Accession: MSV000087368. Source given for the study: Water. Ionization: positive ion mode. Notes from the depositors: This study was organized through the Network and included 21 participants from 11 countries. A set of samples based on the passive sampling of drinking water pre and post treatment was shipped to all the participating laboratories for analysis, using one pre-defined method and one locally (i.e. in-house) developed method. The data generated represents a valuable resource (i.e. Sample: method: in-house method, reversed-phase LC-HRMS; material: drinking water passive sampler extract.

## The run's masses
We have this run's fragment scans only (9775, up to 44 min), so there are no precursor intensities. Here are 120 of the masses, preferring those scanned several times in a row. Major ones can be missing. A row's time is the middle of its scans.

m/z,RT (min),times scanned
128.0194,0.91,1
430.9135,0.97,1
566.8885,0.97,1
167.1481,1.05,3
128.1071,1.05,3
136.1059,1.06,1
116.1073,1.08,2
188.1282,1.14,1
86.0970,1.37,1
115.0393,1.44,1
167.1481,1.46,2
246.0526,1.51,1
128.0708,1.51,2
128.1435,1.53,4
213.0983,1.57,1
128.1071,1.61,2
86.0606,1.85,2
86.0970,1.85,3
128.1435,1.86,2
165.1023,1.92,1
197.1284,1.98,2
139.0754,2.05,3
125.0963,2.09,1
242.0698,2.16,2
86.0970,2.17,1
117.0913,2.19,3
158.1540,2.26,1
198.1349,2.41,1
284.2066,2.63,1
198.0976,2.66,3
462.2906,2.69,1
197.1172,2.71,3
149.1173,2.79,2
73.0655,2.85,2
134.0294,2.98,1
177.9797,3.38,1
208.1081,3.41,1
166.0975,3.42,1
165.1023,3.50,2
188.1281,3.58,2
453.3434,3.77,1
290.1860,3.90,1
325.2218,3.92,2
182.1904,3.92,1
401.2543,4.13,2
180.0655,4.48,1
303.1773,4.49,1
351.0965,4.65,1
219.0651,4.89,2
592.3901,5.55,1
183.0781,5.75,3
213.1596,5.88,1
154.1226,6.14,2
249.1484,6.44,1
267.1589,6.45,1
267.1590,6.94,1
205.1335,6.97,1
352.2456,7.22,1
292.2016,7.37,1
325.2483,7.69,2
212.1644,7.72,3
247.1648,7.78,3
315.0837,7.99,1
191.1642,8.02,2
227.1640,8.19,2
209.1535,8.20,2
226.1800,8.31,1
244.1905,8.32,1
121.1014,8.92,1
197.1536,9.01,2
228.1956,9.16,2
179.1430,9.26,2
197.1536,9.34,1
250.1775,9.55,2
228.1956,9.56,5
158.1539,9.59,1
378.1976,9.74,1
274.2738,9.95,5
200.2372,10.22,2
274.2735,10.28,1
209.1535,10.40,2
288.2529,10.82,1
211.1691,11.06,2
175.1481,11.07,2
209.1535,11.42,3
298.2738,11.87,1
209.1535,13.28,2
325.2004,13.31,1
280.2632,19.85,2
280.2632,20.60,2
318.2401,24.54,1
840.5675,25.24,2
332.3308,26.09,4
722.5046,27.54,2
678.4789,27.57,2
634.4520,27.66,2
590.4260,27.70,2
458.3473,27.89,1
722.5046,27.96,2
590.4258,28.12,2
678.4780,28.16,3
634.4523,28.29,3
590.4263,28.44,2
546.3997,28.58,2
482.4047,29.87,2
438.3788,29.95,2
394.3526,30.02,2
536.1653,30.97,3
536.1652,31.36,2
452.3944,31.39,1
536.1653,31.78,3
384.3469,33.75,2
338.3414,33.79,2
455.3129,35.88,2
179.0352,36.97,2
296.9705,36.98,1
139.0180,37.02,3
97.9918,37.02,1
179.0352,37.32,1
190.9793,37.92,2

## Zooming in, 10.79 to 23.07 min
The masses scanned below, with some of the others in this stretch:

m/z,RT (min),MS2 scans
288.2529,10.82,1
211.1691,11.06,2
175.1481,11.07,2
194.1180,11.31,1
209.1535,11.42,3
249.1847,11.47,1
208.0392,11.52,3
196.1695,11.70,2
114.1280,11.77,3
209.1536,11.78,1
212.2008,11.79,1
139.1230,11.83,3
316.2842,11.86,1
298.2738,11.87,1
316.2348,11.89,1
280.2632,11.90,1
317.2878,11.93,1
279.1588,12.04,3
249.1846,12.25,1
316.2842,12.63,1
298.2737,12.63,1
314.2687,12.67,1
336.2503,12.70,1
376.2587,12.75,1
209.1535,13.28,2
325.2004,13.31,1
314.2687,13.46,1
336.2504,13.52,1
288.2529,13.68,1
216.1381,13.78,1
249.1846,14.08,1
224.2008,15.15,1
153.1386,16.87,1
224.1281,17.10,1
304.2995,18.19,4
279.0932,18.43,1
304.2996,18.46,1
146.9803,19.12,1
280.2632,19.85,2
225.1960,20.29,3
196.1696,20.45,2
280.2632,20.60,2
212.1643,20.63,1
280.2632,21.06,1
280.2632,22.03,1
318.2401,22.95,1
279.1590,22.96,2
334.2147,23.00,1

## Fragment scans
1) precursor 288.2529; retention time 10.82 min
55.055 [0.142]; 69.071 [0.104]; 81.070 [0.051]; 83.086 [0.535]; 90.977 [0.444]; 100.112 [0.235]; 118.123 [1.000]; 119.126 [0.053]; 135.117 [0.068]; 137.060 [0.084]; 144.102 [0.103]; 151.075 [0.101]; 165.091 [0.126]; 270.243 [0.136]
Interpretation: C16H34NO3+; most likely C16H33NO3 as [M+H]+. No structure assigned. Confidence 0.95.
Peak assignments:
55.055 C4H7+
69.071 C5H9+
81.070 C6H9+
83.086 C6H11+
100.112 C6H14N+
118.123 C6H16NO+
135.117 C10H15+
144.102 C7H14NO2+
270.243 C16H32NO2+ (H2O lost)

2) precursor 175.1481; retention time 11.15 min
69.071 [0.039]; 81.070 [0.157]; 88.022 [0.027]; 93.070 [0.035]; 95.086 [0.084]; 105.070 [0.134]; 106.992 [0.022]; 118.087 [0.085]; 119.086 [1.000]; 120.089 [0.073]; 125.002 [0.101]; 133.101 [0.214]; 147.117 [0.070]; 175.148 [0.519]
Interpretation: Ion formula C13H19+; adduct and structure open. Confidence 1.00.
Peak assignments:
81.070 C6H9+ (C7H10 lost)
95.086 C7H11+ (C6H8 lost)
105.070 C8H9+ (C5H10 lost)
119.086 C9H11+ (C4H8 lost)
133.101 C10H13+ (C3H6 lost)
147.117 C11H15+ (C2H4 lost)
175.148 precursor
Ranked candidates for C13H20O [M+H-H2O]+:
2,5,5-trimethyl-1,3,6,7-tetrahydronaphthalen-2-ol, CC1(O)CC=C2C(=CCCC2(C)C)C1, p=0.12
CC1=CC2=CC(O)CC(C)(C)C2CC1 (in silico), p=0.03
none of these, p=0.85

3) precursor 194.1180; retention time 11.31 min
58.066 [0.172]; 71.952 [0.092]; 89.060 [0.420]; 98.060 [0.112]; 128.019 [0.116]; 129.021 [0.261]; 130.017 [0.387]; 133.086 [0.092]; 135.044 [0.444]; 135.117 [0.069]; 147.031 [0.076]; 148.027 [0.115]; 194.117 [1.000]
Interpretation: Neutral losses: C3H9N to 135.044. Low-mass fragments fit 135.117 C10H15+, 98.060 C5H8NO+, 89.060 C4H9O2+.

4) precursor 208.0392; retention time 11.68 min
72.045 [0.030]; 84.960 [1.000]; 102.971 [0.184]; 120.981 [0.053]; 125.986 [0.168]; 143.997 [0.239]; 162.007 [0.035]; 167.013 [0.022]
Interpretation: Probably not a sample metabolite as such: calcium adduct ion, CaC7H10N3O2+. Confidence 0.80.

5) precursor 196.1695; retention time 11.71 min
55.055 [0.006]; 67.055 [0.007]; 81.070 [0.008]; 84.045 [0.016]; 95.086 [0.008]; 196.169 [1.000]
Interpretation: C12H22NO+; most likely C12H21NO as [M+H]+. No structure assigned. Confidence 0.90.
Peak assignments:
55.055 C4H7+
67.055 C5H7+
81.070 C6H9+
84.045 C4H6NO+
95.086 C7H11+
196.169 precursor

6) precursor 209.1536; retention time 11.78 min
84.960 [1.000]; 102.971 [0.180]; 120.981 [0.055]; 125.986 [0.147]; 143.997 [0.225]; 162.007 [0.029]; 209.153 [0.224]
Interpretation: Ion formula probably C13H21O2+. The call may need more than this one scan. Much of the strong signal is not assigned to this ion.

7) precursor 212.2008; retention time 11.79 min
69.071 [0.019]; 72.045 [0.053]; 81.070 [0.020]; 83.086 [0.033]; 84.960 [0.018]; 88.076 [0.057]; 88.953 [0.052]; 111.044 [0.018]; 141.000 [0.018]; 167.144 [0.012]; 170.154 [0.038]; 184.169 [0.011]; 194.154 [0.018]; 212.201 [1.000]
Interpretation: C13H26NO+; most likely C13H25NO as [M+H]+. No structure assigned. Confidence 0.77.
Peak assignments:
69.071 C5H9+
72.045 C3H6NO+
81.070 C6H9+
83.086 C6H11+
88.076 C4H10NO+
167.144 C11H19O+ (C2H7N lost)
170.154 C10H20NO+ (C3H6 lost)
184.169 C11H22NO+ (C2H4 lost)
212.201 precursor

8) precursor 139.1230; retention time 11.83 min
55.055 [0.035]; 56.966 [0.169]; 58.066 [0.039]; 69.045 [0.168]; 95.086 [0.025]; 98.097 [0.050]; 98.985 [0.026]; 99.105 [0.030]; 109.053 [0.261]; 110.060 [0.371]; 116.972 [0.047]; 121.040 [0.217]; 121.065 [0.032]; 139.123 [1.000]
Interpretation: Ion formula probably C8H15N2+. The call may need more than this one scan.

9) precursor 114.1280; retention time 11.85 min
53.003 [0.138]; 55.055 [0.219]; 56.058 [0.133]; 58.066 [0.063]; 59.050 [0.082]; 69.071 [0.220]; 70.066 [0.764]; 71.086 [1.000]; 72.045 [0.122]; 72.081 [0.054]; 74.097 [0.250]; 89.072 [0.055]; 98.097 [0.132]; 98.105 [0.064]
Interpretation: Ion formula probably C7H16N+. Confidence 0.67.
Peak assignments:
55.055 C4H7+ (C3H9N lost)
58.066 C3H8N+ (C4H8 lost)
69.071 C5H9+ (C2H7N lost)
70.066 C4H8N+ (C3H8 lost)
71.086 C5H11+ (C2H5N lost)
72.081 C4H10N+ (C3H6 lost)
74.097 C4H12N+ (C3H4 lost)
98.097 C6H12N+ (CH4 lost)

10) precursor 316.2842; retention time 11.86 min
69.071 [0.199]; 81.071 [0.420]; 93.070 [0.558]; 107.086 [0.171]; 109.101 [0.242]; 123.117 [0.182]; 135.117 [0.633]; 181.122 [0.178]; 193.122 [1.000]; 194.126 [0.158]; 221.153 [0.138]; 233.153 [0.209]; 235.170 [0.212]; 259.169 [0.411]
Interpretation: Ion formula C18H38NO3+; adduct and structure open. This ion alone may not settle the call. Confidence 0.92.
Peak assignments:
69.071 C5H9+
81.071 C6H9+
93.070 C7H9+
107.086 C8H11+
109.101 C8H13+
123.117 C9H15+
135.117 C10H15+

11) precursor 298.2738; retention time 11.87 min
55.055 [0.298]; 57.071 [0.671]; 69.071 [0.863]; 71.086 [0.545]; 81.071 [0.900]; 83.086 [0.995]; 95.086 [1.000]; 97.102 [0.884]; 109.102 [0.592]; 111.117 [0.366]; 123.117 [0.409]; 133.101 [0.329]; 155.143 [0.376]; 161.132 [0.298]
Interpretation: Ion formula C18H36NO2+; adduct and structure open. Confidence 1.00.
Peak assignments:
55.055 C4H7+
57.071 C4H9+
69.071 C5H9+
71.086 C5H11+
81.071 C6H9+
83.086 C6H11+
95.086 C7H11+
97.102 C7H13+
109.102 C8H13+
111.117 C8H15+
123.117 C9H15+
133.101 C10H13+
155.143 C10H19O+
161.132 C12H17+

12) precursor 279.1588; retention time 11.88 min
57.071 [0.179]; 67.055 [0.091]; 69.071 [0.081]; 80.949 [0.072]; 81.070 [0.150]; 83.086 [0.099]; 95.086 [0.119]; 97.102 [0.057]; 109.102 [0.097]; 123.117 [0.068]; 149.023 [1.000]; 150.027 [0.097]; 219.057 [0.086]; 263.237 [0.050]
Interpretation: C16H23O4+; most likely C16H22O4 as [M+H]+. No structure assigned. Confidence 0.97.
Peak assignments:
57.071 C4H9+
67.055 C5H7+
69.071 C5H9+
81.070 C6H9+
83.086 C6H11+
95.086 C7H11+
97.102 C7H13+
109.102 C8H13+
123.117 C9H15+
149.023 C8H5O3+

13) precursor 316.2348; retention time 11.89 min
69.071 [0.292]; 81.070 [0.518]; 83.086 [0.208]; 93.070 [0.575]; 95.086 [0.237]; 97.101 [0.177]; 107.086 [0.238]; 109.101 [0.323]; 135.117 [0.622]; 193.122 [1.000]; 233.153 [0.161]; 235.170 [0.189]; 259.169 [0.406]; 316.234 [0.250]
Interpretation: C21H31O2+; most likely C21H30O2 as [M+H]+. No structure assigned. The selected precursor is its M+1 isotope peak. Confidence 0.79.

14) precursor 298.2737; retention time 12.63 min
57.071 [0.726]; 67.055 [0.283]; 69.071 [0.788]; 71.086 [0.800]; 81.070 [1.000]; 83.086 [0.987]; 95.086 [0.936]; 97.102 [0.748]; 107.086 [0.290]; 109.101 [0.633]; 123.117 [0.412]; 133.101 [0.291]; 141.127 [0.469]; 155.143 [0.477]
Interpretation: Ion formula C18H36NO2+; adduct and structure open. Confidence 1.00.
Peak assignments:
57.071 C4H9+
67.055 C5H7+
69.071 C5H9+
71.086 C5H11+
81.070 C6H9+
83.086 C6H11+
95.086 C7H11+
97.102 C7H13+
107.086 C8H11+
109.101 C8H13+
123.117 C9H15+
133.101 C10H13+
141.127 C9H17O+
155.143 C10H19O+

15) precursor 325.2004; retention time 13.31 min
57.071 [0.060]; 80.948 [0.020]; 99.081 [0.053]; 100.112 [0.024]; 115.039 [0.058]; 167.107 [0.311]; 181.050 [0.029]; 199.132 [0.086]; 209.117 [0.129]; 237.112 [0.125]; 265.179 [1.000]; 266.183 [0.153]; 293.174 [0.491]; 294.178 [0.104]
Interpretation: C18H29O5+; most likely C18H28O5 as [M+H]+. No structure assigned. Confidence 0.90.
Peak assignments:
57.071 C4H9+
99.081 C6H11O+
115.039 C5H7O3+
167.107 C10H15O2+
199.132 C11H19O3+
209.117 C12H17O3+
237.112 C13H17O4+ (C5H12O lost)
265.179 C16H25O3+ (C2H4O2 lost)
293.174 C17H25O4+ (CH4O lost)

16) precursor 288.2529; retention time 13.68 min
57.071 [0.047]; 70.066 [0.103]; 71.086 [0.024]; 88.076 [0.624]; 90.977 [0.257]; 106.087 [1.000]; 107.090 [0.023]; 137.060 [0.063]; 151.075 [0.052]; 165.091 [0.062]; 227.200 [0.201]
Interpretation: C16H33NO3, seen as [M+H]+. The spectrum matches Lauryl diethanolamide, CCCCCCCCCCCC(=O)N(CCO)CCO (MSI level 2). Chain, branch and double-bond positions are not determined.
Peak assignments:
57.071 C4H9+
70.066 C4H8N+
71.086 C5H11+
88.076 C4H10NO+
106.087 C4H12NO2+
227.200 C14H27O2+ (C2H7NO lost)

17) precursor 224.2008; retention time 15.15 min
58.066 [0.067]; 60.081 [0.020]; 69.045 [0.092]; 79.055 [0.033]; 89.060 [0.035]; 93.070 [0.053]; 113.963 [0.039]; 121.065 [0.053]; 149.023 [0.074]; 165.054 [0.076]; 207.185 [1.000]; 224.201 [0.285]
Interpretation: Low-mass fragments fit 93.070 C7H9+.

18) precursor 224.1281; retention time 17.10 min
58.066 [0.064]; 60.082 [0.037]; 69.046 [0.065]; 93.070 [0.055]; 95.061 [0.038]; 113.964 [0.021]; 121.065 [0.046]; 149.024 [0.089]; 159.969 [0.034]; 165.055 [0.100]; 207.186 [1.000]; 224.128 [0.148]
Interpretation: Ion formula probably C12H18NO3+. The call may need more than this one scan. Much of the strong signal is not assigned to this ion.

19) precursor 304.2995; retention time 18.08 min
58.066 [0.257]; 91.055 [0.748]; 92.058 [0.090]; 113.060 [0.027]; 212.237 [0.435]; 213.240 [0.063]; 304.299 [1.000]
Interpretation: Benzododecinium, CCCCCCCCCCCC[N+](C)(C)Cc1ccccc1 or a close isomer (C21H38N, [M]+). Confidence 0.96. Likely class: Benzene and substituted derivatives.
Peak assignments:
58.066 C3H8N+
91.055 C7H7+
212.237 C14H30N+ (C7H8 lost)
304.299 precursor

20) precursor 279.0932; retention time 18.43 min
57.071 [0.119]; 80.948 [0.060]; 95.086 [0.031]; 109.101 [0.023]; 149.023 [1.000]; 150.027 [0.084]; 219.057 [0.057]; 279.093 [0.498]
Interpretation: Ion formula probably C18H16OP+. The call may need more than this one scan. Much of the strong signal is not assigned to this ion.

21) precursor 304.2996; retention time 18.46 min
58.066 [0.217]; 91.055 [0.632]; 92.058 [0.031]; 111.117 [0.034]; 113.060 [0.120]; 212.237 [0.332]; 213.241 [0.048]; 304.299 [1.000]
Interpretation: Benzododecinium, CCCCCCCCCCCC[N+](C)(C)Cc1ccccc1 or a close isomer (C21H38N, [M]+). Confidence 0.95.
Peak assignments:
58.066 C3H8N+
91.055 C7H7+
111.117 C8H15+
212.237 C14H30N+ (C7H8 lost)
304.299 precursor

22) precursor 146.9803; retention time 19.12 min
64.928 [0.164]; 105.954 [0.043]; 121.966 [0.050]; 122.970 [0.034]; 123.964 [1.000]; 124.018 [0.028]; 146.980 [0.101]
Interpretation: Reads as inorganic or metal-containing ion. Confidence 0.80.

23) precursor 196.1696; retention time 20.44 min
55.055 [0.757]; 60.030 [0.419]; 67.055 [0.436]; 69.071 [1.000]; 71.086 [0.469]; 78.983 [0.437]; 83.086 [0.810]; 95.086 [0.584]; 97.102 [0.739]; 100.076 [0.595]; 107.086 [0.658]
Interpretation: Ion formula C12H22NO+; adduct and structure open. Confidence 0.95.
Peak assignments:
55.055 C4H7+
67.055 C5H7+
69.071 C5H9+
71.086 C5H11+
83.086 C6H11+
95.086 C7H11+
97.102 C7H13+ (C5H9NO lost)
100.076 C5H10NO+ (C7H12 lost)
107.086 C8H11+ (C4H11NO lost)
Ranked candidates for C12H21NO [M+H]+:
C#CNC(=O)CCCCCCCCC (in silico), p=0.07
11-isocyanatoundec-1-ene, C=CCCCCCCCCCN=C=O, p=0.07
undecanoyl cyanide, CCCCCCCCCCC(=O)C#N, p=0.03
none of these, p=0.83

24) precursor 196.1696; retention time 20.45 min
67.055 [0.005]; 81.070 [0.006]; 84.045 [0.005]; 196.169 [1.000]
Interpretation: Ion formula C12H22NO+; adduct and structure open. Confidence 1.00.
Peak assignments:
67.055 C5H7+
81.070 C6H9+
84.045 C4H6NO+
196.169 precursor

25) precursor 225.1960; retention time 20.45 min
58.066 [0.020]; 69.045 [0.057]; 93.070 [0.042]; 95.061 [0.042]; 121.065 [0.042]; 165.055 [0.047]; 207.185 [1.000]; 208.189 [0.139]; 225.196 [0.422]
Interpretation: C13H25N2O+; most likely C13H24N2O as [M+H]+. No structure assigned. Confidence 0.96.
Peak assignments:
69.045 C3H5N2+
93.070 C7H9+
95.061 C5H7N2+
121.065 C8H9O+
207.185 C13H23N2+ (H2O lost)
225.196 precursor
Ranked candidates for C13H24N2O [M+H]+:
1-(1H-imidazol-2-yl)decan-1-ol, CCCCCCCCCC(O)c1ncc[nH]1, p=0.36
1-(1H-imidazol-2-yl)decan-2-ol, CCCCCCCCC(O)Cc1ncc[nH]1, p=0.12
CCCCCCCCCC(O)c1cnc[nH]1 (in silico), p=0.04
none of these, p=0.48

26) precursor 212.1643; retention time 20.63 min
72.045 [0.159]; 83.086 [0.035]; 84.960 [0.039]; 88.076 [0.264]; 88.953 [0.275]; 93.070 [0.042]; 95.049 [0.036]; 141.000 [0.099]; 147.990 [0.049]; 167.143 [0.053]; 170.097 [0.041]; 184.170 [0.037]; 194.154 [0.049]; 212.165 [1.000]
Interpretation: Ion formula C12H22NO2+; adduct and structure open. Confidence 1.00.
Peak assignments:
72.045 C3H6NO+
83.086 C6H11+
88.076 C4H10NO+
93.070 C7H9+
95.049 C6H7O+
167.143 C11H19O+ (CH3NO lost)
184.170 C11H22NO+ (CO lost)
194.154 C12H20NO+ (H2O lost)
212.165 precursor

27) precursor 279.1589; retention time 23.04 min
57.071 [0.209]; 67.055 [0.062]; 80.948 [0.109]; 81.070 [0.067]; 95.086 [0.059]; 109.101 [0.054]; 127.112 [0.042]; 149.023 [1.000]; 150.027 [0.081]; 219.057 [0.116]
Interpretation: C16H23O4+; most likely C16H22O4 as [M+H]+. No structure assigned. Confidence 0.97. Likely class: Benzene and substituted derivatives.
Peak assignments:
57.071 C4H9+
67.055 C5H7+
81.070 C6H9+
95.086 C7H11+
109.101 C8H13+
127.112 C8H15O+
149.023 C8H5O3+

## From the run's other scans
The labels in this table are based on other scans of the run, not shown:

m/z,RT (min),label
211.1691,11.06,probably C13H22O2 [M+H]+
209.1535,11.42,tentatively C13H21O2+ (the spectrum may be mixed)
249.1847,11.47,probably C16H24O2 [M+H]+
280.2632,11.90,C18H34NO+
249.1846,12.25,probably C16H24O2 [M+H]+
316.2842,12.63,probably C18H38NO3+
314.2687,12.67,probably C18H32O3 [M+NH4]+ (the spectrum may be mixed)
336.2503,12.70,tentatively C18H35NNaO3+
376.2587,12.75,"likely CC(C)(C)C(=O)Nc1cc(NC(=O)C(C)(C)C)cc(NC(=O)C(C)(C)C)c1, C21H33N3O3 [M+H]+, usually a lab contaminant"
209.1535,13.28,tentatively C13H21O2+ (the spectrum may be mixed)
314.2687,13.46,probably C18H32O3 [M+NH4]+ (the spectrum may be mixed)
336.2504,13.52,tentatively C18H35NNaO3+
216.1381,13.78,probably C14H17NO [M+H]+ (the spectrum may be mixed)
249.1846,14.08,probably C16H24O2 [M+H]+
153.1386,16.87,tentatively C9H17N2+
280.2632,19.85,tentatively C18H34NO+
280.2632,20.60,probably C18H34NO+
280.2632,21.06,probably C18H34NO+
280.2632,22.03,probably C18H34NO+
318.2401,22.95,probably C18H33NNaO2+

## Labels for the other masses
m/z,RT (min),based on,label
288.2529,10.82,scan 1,probably C16H33NO3 [M+H]+
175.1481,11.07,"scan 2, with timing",probably [M+H-2H2O]+ of the molecule that gives 211.1691 (C13H22O2)
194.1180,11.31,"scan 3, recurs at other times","not assigned (perhaps background, or a peak's tail)"
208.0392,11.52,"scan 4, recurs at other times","probably a calcium adduct ion (perhaps background, or a peak's tail)"
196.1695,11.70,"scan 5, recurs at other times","probably C12H21NO [M+H]+ (perhaps background, or a peak's tail)"
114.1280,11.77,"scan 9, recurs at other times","tentatively C7H16N+ (perhaps background, or a peak's tail)"
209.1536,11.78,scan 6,tentatively C13H21O2+ (the spectrum may be mixed)
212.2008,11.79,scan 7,probably C13H25NO [M+H]+
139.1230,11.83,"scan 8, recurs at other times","tentatively C8H15N2+ (perhaps background, or a peak's tail)"
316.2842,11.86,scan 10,probably C18H38NO3+
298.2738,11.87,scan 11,C18H36NO2+
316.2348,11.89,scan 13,perhaps an isotope peak of C21H31O2+
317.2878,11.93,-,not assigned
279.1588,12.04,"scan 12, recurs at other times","probably C16H22O4 [M+H]+ (perhaps background, or a peak's tail)"
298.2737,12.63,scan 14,C18H36NO2+
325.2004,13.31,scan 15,probably C18H28O5 [M+H]+
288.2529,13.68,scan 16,"putatively Lauryl diethanolamide or an isomer, C16H33NO3 [M+H]+, usually a lab contaminant"
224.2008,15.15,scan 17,not assigned
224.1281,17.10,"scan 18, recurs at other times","tentatively C12H18NO3+ (the spectrum may be mixed) (perhaps background, or a peak's tail)"
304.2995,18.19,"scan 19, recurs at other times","Benzododecinium or an isomer, C21H38N [M]+, usually a lab contaminant (perhaps background, or a peak's tail)"
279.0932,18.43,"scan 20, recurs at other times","tentatively C18H16OP+ (the spectrum may be mixed) (perhaps background, or a peak's tail)"
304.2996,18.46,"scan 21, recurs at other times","Benzododecinium or an isomer, C21H38N [M]+, usually a lab contaminant (perhaps background, or a peak's tail)"
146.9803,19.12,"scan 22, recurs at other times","probably an inorganic or metal-containing ion (perhaps background, or a peak's tail)"
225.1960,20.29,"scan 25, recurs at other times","probably C13H24N2O [M+H]+ (perhaps background, or a peak's tail)"
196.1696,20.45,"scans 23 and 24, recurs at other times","C12H22NO+ (perhaps background, or a peak's tail)"
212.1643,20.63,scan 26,C12H22NO2+
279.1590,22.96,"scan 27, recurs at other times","probably C16H22O4 [M+H]+ (perhaps background, or a peak's tail)"
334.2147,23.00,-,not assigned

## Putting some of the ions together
- At 11.06 min, 2 masses probably come from one molecule, C13H22O2: 211.1691 [M+H]+ and 175.1481 [M+H-2H2O]+.